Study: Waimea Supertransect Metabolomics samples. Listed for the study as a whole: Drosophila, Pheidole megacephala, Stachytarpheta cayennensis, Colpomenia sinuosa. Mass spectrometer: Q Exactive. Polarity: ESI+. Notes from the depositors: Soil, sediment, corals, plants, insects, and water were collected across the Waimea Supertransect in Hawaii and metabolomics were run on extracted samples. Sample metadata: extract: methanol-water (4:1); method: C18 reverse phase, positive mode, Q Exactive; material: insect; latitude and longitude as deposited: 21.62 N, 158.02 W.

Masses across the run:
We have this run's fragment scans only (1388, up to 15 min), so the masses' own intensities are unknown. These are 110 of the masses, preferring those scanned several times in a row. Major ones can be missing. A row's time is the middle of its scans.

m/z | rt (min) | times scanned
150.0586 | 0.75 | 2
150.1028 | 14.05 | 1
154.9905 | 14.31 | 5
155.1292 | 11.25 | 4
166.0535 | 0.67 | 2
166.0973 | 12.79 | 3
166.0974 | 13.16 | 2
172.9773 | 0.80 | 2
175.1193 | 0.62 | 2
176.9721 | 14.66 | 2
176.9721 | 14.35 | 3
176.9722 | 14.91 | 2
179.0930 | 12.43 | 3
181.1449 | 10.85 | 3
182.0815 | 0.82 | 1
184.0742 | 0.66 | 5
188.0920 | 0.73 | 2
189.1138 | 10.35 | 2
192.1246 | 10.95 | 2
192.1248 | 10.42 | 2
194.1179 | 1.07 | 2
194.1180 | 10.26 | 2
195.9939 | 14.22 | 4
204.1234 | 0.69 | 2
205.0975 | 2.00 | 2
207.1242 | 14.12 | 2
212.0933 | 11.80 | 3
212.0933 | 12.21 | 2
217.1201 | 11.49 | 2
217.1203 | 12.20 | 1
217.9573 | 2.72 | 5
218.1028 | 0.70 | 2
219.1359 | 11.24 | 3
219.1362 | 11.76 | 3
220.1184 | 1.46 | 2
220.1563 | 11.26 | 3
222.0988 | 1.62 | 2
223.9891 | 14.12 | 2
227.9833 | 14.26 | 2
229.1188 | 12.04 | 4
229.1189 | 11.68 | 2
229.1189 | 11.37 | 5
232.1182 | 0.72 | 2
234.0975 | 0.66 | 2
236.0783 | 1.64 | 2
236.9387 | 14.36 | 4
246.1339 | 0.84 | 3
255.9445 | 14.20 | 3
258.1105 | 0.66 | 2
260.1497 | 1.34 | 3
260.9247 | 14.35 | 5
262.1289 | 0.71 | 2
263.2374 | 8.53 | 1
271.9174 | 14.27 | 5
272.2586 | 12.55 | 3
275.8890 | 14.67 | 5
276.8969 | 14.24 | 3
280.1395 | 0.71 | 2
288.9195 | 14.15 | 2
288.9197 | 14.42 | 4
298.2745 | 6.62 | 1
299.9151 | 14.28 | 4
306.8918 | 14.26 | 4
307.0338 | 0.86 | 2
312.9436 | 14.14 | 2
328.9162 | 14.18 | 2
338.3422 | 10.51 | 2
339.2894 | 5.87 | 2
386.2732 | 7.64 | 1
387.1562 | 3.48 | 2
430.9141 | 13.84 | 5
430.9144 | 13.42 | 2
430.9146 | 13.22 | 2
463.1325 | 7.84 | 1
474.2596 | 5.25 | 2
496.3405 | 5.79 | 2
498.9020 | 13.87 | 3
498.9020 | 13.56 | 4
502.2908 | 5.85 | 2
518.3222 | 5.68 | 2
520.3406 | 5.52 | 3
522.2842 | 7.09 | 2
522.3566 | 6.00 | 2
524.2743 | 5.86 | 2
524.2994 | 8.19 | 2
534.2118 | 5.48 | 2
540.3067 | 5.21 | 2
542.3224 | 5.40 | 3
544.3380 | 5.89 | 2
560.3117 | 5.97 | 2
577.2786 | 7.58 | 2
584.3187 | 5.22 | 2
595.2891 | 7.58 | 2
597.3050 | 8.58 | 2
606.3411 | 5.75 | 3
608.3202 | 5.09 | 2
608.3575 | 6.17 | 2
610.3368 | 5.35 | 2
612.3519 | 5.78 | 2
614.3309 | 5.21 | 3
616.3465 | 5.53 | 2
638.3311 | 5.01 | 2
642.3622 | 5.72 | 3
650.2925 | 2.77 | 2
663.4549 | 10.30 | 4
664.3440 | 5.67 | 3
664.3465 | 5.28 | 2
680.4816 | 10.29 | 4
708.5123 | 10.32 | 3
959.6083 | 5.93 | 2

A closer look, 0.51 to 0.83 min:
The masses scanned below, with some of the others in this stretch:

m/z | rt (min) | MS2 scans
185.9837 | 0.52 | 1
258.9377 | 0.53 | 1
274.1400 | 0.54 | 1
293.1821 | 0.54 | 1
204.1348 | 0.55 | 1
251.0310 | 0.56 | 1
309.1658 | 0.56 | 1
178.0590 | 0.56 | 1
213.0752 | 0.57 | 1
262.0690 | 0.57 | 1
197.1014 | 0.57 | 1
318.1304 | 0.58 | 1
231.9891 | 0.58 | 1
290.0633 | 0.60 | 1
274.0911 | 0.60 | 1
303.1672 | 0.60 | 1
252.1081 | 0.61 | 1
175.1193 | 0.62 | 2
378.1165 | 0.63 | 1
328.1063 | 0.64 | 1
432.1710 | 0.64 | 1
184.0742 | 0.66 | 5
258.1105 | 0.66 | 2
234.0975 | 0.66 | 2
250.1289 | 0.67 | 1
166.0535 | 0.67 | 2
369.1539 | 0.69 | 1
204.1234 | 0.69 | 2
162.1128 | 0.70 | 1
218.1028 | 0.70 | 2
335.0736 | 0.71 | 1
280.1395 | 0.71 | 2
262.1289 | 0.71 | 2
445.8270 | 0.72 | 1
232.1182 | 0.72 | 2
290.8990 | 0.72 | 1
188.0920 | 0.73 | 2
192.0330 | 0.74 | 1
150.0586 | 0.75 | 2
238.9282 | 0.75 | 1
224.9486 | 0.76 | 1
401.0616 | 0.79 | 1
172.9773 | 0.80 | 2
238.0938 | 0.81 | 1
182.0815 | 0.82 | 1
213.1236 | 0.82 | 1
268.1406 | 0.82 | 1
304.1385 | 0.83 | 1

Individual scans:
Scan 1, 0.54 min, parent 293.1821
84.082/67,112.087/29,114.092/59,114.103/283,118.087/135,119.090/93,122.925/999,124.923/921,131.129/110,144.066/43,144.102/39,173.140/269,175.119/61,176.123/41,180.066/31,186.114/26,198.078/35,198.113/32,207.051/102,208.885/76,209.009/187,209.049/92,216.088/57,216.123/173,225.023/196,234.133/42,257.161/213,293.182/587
The ion is C11H25N4O5+. A better scan would help confirm this. Much of the strong signal is not assigned to this ion.

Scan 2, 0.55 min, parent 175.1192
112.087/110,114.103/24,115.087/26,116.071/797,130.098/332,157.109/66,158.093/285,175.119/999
The ion is C6H15N4O2+. Likely class: Carboxylic acids and derivatives.
Peaks: 112.087 = C5H10N3+ loss of CH5NO2; 116.071 = C5H10NO2+ loss of CH5N3; 130.098 = C5H12N3O+ loss of CH3NO; 157.109 = C6H13N4O+ loss of H2O; 158.093 = C6H12N3O2+ loss of NH3; 175.119 = C6H15N4O2+ (precursor)

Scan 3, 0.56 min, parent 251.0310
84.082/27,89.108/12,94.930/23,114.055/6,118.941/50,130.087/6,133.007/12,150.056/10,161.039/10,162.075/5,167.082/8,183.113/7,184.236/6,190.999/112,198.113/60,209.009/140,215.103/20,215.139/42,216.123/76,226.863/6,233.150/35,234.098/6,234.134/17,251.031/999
Unknown.

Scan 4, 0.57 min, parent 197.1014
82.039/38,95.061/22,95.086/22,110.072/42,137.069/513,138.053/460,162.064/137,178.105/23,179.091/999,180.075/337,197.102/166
Putatively Arginine (C6H14N4O2, [M+Na]+): N=C(N)NCCCC(N)C(=O)O.
Peaks: 110.072 = C5H8N3+; 137.069 = C5H10N2NaO+ loss of CH4N2O; 138.053 = C5H9NNaO2+ loss of CH5N3; 179.091 = C6H12N4NaO+ loss of H2O; 180.075 = C6H11N3NaO2+ loss of NH3; 197.102 = C6H14N4NaO2+ (precursor)

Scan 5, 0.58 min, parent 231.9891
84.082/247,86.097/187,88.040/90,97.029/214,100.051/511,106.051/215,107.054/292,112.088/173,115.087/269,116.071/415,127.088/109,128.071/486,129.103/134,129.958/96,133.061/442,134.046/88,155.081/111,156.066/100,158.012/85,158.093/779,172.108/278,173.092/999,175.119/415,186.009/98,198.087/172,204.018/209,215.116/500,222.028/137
Unknown.

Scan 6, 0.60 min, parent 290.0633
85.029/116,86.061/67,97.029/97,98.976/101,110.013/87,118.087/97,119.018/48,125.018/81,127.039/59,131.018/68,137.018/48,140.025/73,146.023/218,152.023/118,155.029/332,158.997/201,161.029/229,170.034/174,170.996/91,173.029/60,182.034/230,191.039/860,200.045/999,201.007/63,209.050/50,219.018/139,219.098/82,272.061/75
Small ions: 127.039 C6H7O3+, 118.087 C5H12NO2+, 97.029 C5H5O2+, 86.061 C4H8NO+, 85.029 C4H5O2+.

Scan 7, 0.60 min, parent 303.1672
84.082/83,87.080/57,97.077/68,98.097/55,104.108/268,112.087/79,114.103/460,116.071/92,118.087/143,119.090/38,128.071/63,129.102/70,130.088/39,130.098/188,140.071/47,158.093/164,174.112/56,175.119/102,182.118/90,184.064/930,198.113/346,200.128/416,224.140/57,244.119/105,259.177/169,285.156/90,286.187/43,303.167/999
Best ion formula, uncertain: C12H23N4O5+. Likely class: Carboxylic acids and derivatives.
Peaks: 84.082 = C5H10N+; 97.077 = C5H9N2+; 98.097 = C6H12N+; 104.108 = C5H14NO+ loss of C7H9N3O4; 112.087 = C5H10N3+ loss of C7H13NO5; 114.103 = C5H12N3+ loss of C7H11NO5; 116.071 = C5H10NO2+ loss of C7H13N3O3; 118.087 = C5H12NO2+ loss of C7H11N3O3; 128.071 = C6H10NO2+ loss of C6H13N3O3; 129.102 = C6H13N2O+ loss of C6H10N2O4; 130.088 = C6H12NO2+ loss of C6H11N3O3; 130.098 = C5H12N3O+ loss of C7H11NO4; 140.071 = C7H10NO2+ loss of C5H13N3O3; 158.093 = C6H12N3O2+ loss of C6H11NO3; 175.119 = C6H15N4O2+ loss of C6H8O3; 182.118 = C10H16NO2+ loss of C2H7N3O3; 184.064 = C11H8N2O+•; 198.113 = C10H16NO3+ loss of C2H7N3O2; 200.128 = C10H18NO3+ loss of C2H5N3O2; 224.140 = C11H18N3O2+ loss of CH5NO3; 244.119 = C11H18NO5+ loss of CH5N3; 259.177 = C11H23N4O3+ loss of CO2; 303.167 = C12H23N4O5+ (precursor)

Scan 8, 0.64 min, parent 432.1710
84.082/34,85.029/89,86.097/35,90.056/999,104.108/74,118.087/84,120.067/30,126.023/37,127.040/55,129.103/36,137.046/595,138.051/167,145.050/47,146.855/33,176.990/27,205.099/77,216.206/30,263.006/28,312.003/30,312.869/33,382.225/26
Ranked ion formulas (unconfirmed): C20H26N5O4S+ 0.36. Small ions: 137.046 C5H5N4O+, 127.040 C6H7O3+, 118.087 C5H12NO2+, 104.108 C5H14NO+, 90.056 C3H8NO2+.

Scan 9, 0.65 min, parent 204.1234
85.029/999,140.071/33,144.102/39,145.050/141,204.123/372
The ion is C9H18NO4+.
Peaks: 85.029 = C4H5O2+ loss of C5H13NO2; 145.050 = C6H9O4+ loss of C3H9N; 204.123 = C9H18NO4+ (precursor)

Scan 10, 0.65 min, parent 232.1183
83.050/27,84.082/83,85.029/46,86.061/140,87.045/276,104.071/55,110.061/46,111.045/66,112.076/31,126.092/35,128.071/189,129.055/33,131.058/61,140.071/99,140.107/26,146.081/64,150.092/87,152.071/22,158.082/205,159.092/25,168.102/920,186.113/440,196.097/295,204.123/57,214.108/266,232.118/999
Best ion formula, uncertain: C10H18NO5+.
Peaks: 84.082 = C5H10N+ loss of C5H8O5; 85.029 = C4H5O2+ loss of C6H13NO3; 86.061 = C4H8NO+ loss of C6H10O4; 87.045 = C4H7O2+ loss of C6H11NO3; 104.071 = C4H10NO2+ loss of C6H8O3; 110.061 = C6H8NO+ loss of C4H10O4; 111.045 = C6H7O2+ loss of C4H11NO3; 128.071 = C6H10NO2+ loss of C4H8O3; 140.071 = C7H10NO2+ loss of C3H8O3; 146.081 = C6H12NO3+ loss of C4H6O2; 150.092 = C9H12NO+; 158.082 = C7H12NO3+ loss of C3H6O2; 168.102 = C9H14NO2+ loss of CH2O2 + H2O; 186.113 = C9H16NO3+ loss of CH2O2; 196.097 = C10H14NO3+ loss of 2 H2O; 204.123 = C9H18NO4+ loss of CO; 214.108 = C10H16NO4+ loss of H2O; 232.118 = C10H18NO5+ (precursor)

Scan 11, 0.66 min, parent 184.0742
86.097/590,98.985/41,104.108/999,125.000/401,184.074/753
The ion is C5H15NO4P+. A better scan would help confirm this.
Peaks: 86.097 = C5H12N+ loss of H3PO4; 98.985 = H4O4P+ loss of C5H11N; 104.108 = C5H14NO+ loss of HPO3; 125.000 = C2H6O4P+ loss of C3H9N; 184.074 = C5H15NO4P+ (precursor)

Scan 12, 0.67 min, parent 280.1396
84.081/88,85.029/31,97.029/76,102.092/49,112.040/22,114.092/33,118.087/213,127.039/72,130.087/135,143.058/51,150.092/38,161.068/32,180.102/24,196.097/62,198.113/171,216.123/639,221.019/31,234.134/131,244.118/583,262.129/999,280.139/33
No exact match. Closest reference: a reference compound, CC(C)CC(NC(C=O)C(O)C(O)C(O)CO)C(=O)O ([M+H]+ 294.1547), shifted by -14.0157 (-CH2). Ion C11H22NO7+, neutral C11H21NO7. Probably one CH2 fewer (demethylated form or lower homolog); the site is not known. The link is tentative.
Peaks: 85.029 = C4H5O2+ loss of C7H17NO5; 97.029 = C5H5O2+; 114.092 = C6H12NO+ loss of C5H10O6; 118.087 = C5H12NO2+ loss of C6H10O5; 127.039 = C6H7O3+; 150.092 = C9H12NO+; 180.102 = C10H14NO2+; 196.097 = C10H14NO3+; 198.113 = C10H16NO3+; 216.123 = C10H18NO4+ loss of CH2O2 + H2O; 234.134 = C10H20NO5+ loss of CH2O2; 244.118 = C11H18NO5+ loss of 2 H2O; 262.129 = C11H20NO6+ loss of H2O; 280.139 = C11H22NO7+ (precursor)

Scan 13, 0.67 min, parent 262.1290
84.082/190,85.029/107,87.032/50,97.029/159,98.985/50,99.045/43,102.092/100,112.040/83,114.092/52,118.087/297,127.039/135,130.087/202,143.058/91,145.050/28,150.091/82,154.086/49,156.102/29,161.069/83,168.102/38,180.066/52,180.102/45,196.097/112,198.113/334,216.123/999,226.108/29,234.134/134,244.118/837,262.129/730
Elutes with scan 12, and the two masses fit one molecule, C11H21NO7, as [M+H]+ there and [M+H-H2O]+ here. The ion is then C11H20NO6+.
Peaks: 84.082 = C5H10N+ loss of C6H10O6; 85.029 = C4H5O2+ loss of C7H15NO4; 97.029 = C5H5O2+ loss of C6H15NO4; 99.045 = C5H7O2+ loss of C6H13NO4; 102.092 = C5H12NO+ loss of C6H8O5; 112.040 = C5H6NO2+ loss of C6H14O4; 114.092 = C6H12NO+ loss of C5H8O5; 118.087 = C5H12NO2+ loss of C6H8O4; 127.039 = C6H7O3+ loss of C5H13NO3; 130.087 = C6H12NO2+ loss of C5H8O4; 150.091 = C9H12NO+; 154.086 = C8H12NO2+ loss of C3H8O4; 180.066 = C9H10NO3+; 180.102 = C10H14NO2+; 196.097 = C10H14NO3+; 198.113 = C10H16NO3+ loss of CH2O2 + H2O; 216.123 = C10H18NO4+ loss of CH2O2; 234.134 = C10H20NO5+ loss of CO; 244.118 = C11H18NO5+ loss of H2O; 262.129 = C11H20NO6+ (precursor)

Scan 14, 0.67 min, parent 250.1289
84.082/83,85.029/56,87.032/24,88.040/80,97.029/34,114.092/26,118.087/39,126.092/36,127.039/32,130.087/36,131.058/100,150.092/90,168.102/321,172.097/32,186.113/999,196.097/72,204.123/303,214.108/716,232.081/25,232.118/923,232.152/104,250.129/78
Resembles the [M+H]+ spectrum of a known compound (CC(C)CC(NC(C=O)C(O)C(O)C(O)CO)C(=O)O, m/z 294.1547); the precursor differs by -C2H4O. So [M+H]+ of C10H19NO6. The link is tentative.
Peaks: 84.082 = C5H10N+ loss of C5H10O6; 85.029 = C4H5O2+ loss of C6H15NO4; 97.029 = C5H5O2+; 114.092 = C6H12NO+ loss of C4H8O5; 126.092 = C7H12NO+ loss of C3H8O5; 127.039 = C6H7O3+; 130.087 = C6H12NO2+ loss of C4H8O4; 150.092 = C9H12NO+; 168.102 = C9H14NO2+; 186.113 = C9H16NO3+ loss of CH2O2 + H2O; 196.097 = C10H14NO3+ loss of 3 H2O; 204.123 = C9H18NO4+ loss of CH2O2; 214.108 = C10H16NO4+ loss of 2 H2O; 232.118 = C10H18NO5+ loss of H2O; 250.129 = C10H20NO6+ (precursor)

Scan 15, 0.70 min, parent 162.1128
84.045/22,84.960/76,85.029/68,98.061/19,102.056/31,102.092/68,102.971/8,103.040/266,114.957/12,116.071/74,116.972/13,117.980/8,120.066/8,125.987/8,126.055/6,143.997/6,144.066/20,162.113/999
The ion is C7H16NO3+.
Peaks: 84.045 = C4H6NO+; 85.029 = C4H5O2+; 98.061 = C5H8NO+; 102.056 = C4H8NO2+ loss of C3H8O; 102.092 = C5H12NO+ loss of C2H4O2; 103.040 = C4H7O3+ loss of C3H9N; 116.071 = C5H10NO2+ loss of C2H6O; 162.113 = C7H16NO3+ (precursor)

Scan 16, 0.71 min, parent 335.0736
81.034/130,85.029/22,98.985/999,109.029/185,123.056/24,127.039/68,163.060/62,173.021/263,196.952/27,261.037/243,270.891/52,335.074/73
Likely formula C9H19O11P ([M+H]+, ion C9H20O11P+). Likely class: Glycerophospholipids.
Peaks: 81.034 = C5H5O+; 98.985 = H4O4P+; 109.029 = C6H5O2+; 127.039 = C6H7O3+; 163.060 = C6H11O5+ loss of C3H9O6P; 173.021 = C3H10O6P+ loss of C6H10O5; 261.037 = C6H14O9P+ loss of C3H6O2; 335.074 = C9H20O11P+ (precursor)
Candidates for C9H19O11P [M+H]+, with the chance of each: Glycerylphosphoinositol, O=P(O)(OCC(O)CO)OC1C(O)C(O)C(O)C(O)C1O 0.39; O=P(O)(OCC(O)CO)OC1OC(CO)C(O)C(O)C1O 0.04; O=P(O)(OC(CO)CO)OC1C(O)C(O)C(O)C(O)C1O (in silico) 0.03; other 0.54

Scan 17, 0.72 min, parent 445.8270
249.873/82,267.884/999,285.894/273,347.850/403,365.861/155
Reads as inorganic or metal-containing ion.

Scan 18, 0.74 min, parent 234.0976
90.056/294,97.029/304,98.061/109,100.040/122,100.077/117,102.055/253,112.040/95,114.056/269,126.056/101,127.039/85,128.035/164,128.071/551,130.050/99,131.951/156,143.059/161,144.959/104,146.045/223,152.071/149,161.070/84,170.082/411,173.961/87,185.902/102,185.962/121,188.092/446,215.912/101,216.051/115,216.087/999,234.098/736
The ion is C9H16NO6+.
Peaks: 90.056 = C3H8NO2+ loss of C6H8O4; 97.029 = C5H5O2+ loss of C4H11NO4; 98.061 = C5H8NO+ loss of C4H8O5; 100.040 = C4H6NO2+ loss of C5H10O4; 100.077 = C5H10NO+ loss of C4H6O5; 102.055 = C4H8NO2+ loss of C5H8O4; 112.040 = C5H6NO2+ loss of C4H10O4; 114.056 = C5H8NO2+ loss of C4H8O4; 126.056 = C6H8NO2+ loss of C3H8O4; 127.039 = C6H7O3+ loss of C3H9NO3; 128.035 = C5H6NO3+ loss of C4H10O3; 128.071 = C6H10NO2+ loss of C3H6O4; 130.050 = C5H8NO3+ loss of C4H8O3; 146.045 = C5H8NO4+ loss of C4H8O2; 152.071 = C8H10NO2+; 170.082 = C8H12NO3+ loss of CH2O2 + H2O; 188.092 = C8H14NO4+ loss of CH2O2; 216.087 = C9H14NO5+ loss of H2O; 234.098 = C9H16NO6+ (precursor)

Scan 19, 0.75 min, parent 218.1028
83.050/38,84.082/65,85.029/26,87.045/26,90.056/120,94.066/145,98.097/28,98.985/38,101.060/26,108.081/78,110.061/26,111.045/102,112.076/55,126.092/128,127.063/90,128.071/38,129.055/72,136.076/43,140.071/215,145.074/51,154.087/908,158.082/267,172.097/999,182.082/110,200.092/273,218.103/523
The ion is C9H16NO5+.
Peaks: 84.082 = C5H10N+ loss of C4H6O5; 90.056 = C3H8NO2+ loss of C6H8O3; 94.066 = C6H8N+ loss of C3H8O5; 108.081 = C7H10N+ loss of C2H6O5; 111.045 = C6H7O2+ loss of C3H9NO3; 112.076 = C6H10NO+ loss of C3H6O4; 126.092 = C7H12NO+ loss of C2H4O4; 129.055 = C6H9O3+ loss of C3H7NO2; 136.076 = C8H10NO+; 140.071 = C7H10NO2+ loss of C2H6O3; 154.087 = C8H12NO2+ loss of CH2O2 + H2O; 158.082 = C7H12NO3+ loss of C2H4O2; 172.097 = C8H14NO3+ loss of CH2O2; 182.082 = C9H12NO3+ loss of 2 H2O; 200.092 = C9H14NO4+ loss of H2O; 218.103 = C9H16NO5+ (precursor)

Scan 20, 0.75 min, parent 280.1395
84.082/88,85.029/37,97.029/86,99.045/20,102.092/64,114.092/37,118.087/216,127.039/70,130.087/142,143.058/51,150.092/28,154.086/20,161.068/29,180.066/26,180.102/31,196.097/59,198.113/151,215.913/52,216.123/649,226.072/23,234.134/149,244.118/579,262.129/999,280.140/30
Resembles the [M+H]+ spectrum of a known compound (CC(C)CC(NC(C=O)C(O)C(O)C(O)CO)C(=O)O, m/z 294.1547); the precursor differs by -CH2. Likely C11H21NO7, observed as [M+H]+. Treat the relationship as a lead only.
Peaks: 85.029 = C4H5O2+ loss of C7H17NO5; 97.029 = C5H5O2+; 99.045 = C5H7O2+ loss of C6H15NO5; 114.092 = C6H12NO+ loss of C5H10O6; 118.087 = C5H12NO2+ loss of C6H10O5; 127.039 = C6H7O3+; 150.092 = C9H12NO+; 180.102 = C10H14NO2+; 196.097 = C10H14NO3+; 198.113 = C10H16NO3+; 216.123 = C10H18NO4+ loss of CH2O2 + H2O; 234.134 = C10H20NO5+ loss of CH2O2; 244.118 = C11H18NO5+ loss of 2 H2O; 262.129 = C11H20NO6+ loss of H2O; 280.140 = C11H22NO7+ (precursor)

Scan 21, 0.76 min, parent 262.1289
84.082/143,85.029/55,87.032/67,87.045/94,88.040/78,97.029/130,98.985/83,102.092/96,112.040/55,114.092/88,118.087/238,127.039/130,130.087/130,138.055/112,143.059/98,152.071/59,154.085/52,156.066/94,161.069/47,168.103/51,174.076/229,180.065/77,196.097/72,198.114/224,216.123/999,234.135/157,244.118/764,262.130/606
Elutes with scan 12, and together they fit one molecule, C11H21NO7, as [M+H]+ there and [M+H-H2O]+ here. So this ion is probably C11H20NO6+.
Peaks: 84.082 = C5H10N+ loss of C6H10O6; 85.029 = C4H5O2+ loss of C7H15NO4; 87.045 = C4H7O2+ loss of C7H13NO4; 88.040 = C3H6NO2+ loss of C8H14O4; 97.029 = C5H5O2+ loss of C6H15NO4; 102.092 = C5H12NO+ loss of C6H8O5; 112.040 = C5H6NO2+ loss of C6H14O4; 114.092 = C6H12NO+ loss of C5H8O5; 118.087 = C5H12NO2+ loss of C6H8O4; 127.039 = C6H7O3+ loss of C5H13NO3; 130.087 = C6H12NO2+ loss of C5H8O4; 138.055 = C7H8NO2+; 152.071 = C8H10NO2+; 156.066 = C7H10NO3+ loss of C4H10O3; 168.103 = C9H14NO2+ loss of C2H6O4; 196.097 = C10H14NO3+; 198.114 = C10H16NO3+ loss of CH2O2 + H2O; 216.123 = C10H18NO4+ loss of CH2O2; 234.135 = C10H20NO5+ loss of CO; 244.118 = C11H18NO5+ loss of H2O; 262.130 = C11H20NO6+ (precursor)

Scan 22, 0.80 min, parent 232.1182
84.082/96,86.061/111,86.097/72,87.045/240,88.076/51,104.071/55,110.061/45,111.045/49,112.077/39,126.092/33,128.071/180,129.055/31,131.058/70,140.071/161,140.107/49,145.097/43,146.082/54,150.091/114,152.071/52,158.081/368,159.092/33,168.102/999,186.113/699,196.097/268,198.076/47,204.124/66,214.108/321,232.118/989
Appears at about the same time as scan 14, and the two masses fit one molecule, C10H19NO6, as [M+H]+ there and [M+H-H2O]+ here. So this ion is probably C10H18NO5+.
Peaks: 84.082 = C5H10N+ loss of C5H8O5; 86.061 = C4H8NO+ loss of C6H10O4; 86.097 = C5H12N+ loss of C5H6O5; 87.045 = C4H7O2+ loss of C6H11NO3; 88.076 = C4H10NO+ loss of C6H8O4; 104.071 = C4H10NO2+ loss of C6H8O3; 110.061 = C6H8NO+ loss of C4H10O4; 111.045 = C6H7O2+ loss of C4H11NO3; 128.071 = C6H10NO2+ loss of C4H8O3; 140.071 = C7H10NO2+ loss of C3H8O3; 140.107 = C8H14NO+ loss of C2H4O4; 146.082 = C6H12NO3+ loss of C4H6O2; 150.091 = C9H12NO+; 152.071 = C8H10NO2+; 158.081 = C7H12NO3+ loss of C3H6O2; 168.102 = C9H14NO2+ loss of CH2O2 + H2O; 186.113 = C9H16NO3+ loss of CH2O2; 196.097 = C10H14NO3+ loss of 2 H2O; 198.076 = C9H12NO4+; 204.124 = C9H18NO4+ loss of CO; 214.108 = C10H16NO4+ loss of H2O; 232.118 = C10H18NO5+ (precursor)

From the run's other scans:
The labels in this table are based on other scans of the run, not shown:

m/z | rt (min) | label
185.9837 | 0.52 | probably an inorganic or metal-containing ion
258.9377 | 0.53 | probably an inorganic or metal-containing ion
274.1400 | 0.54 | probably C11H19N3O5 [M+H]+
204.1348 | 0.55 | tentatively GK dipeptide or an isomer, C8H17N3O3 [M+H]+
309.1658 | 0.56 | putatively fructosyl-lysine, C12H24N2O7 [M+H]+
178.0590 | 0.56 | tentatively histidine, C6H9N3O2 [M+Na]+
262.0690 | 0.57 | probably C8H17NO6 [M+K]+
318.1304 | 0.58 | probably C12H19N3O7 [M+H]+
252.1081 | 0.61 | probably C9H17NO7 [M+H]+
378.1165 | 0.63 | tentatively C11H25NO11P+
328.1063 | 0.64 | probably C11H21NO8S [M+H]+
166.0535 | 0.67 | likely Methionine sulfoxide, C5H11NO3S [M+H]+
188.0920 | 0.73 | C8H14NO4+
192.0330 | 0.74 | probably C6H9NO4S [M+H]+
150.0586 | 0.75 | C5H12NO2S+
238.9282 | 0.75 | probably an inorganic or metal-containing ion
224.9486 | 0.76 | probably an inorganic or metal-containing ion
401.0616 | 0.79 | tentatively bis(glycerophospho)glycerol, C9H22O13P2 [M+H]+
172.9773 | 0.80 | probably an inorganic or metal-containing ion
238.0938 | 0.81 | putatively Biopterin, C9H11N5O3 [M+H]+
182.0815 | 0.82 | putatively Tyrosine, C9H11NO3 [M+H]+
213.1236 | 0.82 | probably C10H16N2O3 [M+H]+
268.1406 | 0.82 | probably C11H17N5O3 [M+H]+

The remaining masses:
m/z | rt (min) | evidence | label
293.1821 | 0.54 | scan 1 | probably C11H25N4O5+ (the spectrum may be mixed)
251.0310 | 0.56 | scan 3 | unlabelled
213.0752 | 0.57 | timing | probably [M+K]+ of the molecule that gives 197.1014 (putatively Arginine)
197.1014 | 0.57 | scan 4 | putatively Arginine, C6H14N4O2 [M+Na]+
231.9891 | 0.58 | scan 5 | unlabelled
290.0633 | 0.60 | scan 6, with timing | probably [M+K]+ of the molecule that gives 252.1081 (C9H17NO7)
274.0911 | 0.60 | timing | probably [M+Na]+ of the molecule that gives 252.1081 (C9H17NO7)
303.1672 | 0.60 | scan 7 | tentatively C12H23N4O5+
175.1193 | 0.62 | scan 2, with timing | probably [M+H]+ of the molecule that gives 197.1014 (putatively Arginine)
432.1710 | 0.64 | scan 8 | unlabelled
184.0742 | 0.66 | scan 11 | probably C5H15NO4P+
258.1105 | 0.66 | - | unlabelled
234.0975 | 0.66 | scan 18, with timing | probably [M+H-H2O]+ of the molecule that gives 252.1081 (C9H17NO7)
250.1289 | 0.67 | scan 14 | probably C10H19NO6 [M+H]+
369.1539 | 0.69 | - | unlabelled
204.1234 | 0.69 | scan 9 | C9H18NO4+
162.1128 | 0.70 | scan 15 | C7H16NO3+
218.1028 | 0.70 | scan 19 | C9H16NO5+
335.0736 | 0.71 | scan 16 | probably C9H19O11P [M+H]+
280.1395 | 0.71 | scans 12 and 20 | probably C11H21NO7 [M+H]+
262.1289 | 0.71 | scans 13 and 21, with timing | probably [M+H-H2O]+ of the molecule that gives 280.1395 (C11H21NO7)
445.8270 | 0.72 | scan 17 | probably an inorganic or metal-containing ion
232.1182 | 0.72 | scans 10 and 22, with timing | probably [M+H-H2O]+ of the molecule that gives 250.1289 (C10H19NO6)
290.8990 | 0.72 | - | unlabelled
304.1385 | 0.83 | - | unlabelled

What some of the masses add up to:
- At 0.57 min, 3 masses probably come from one molecule, putatively Arginine (C6H14N4O2): 197.1014 [M+Na]+, 175.1193 [M+H]+ and 213.0752 [M+K]+.
- At 0.61 min, 4 masses probably come from one molecule, C9H17NO7: 252.1081 [M+H]+, 274.0911 [M+Na]+, 290.0633 [M+K]+ and 234.0975 [M+H-H2O]+.
- At 0.67 min, 2 masses probably come from one molecule, C10H19NO6: 250.1289 [M+H]+ and 232.1182 [M+H-H2O]+.
- At 0.71 min, 2 masses probably come from one molecule, C11H21NO7: 280.1395 [M+H]+ and 262.1289 [M+H-H2O]+.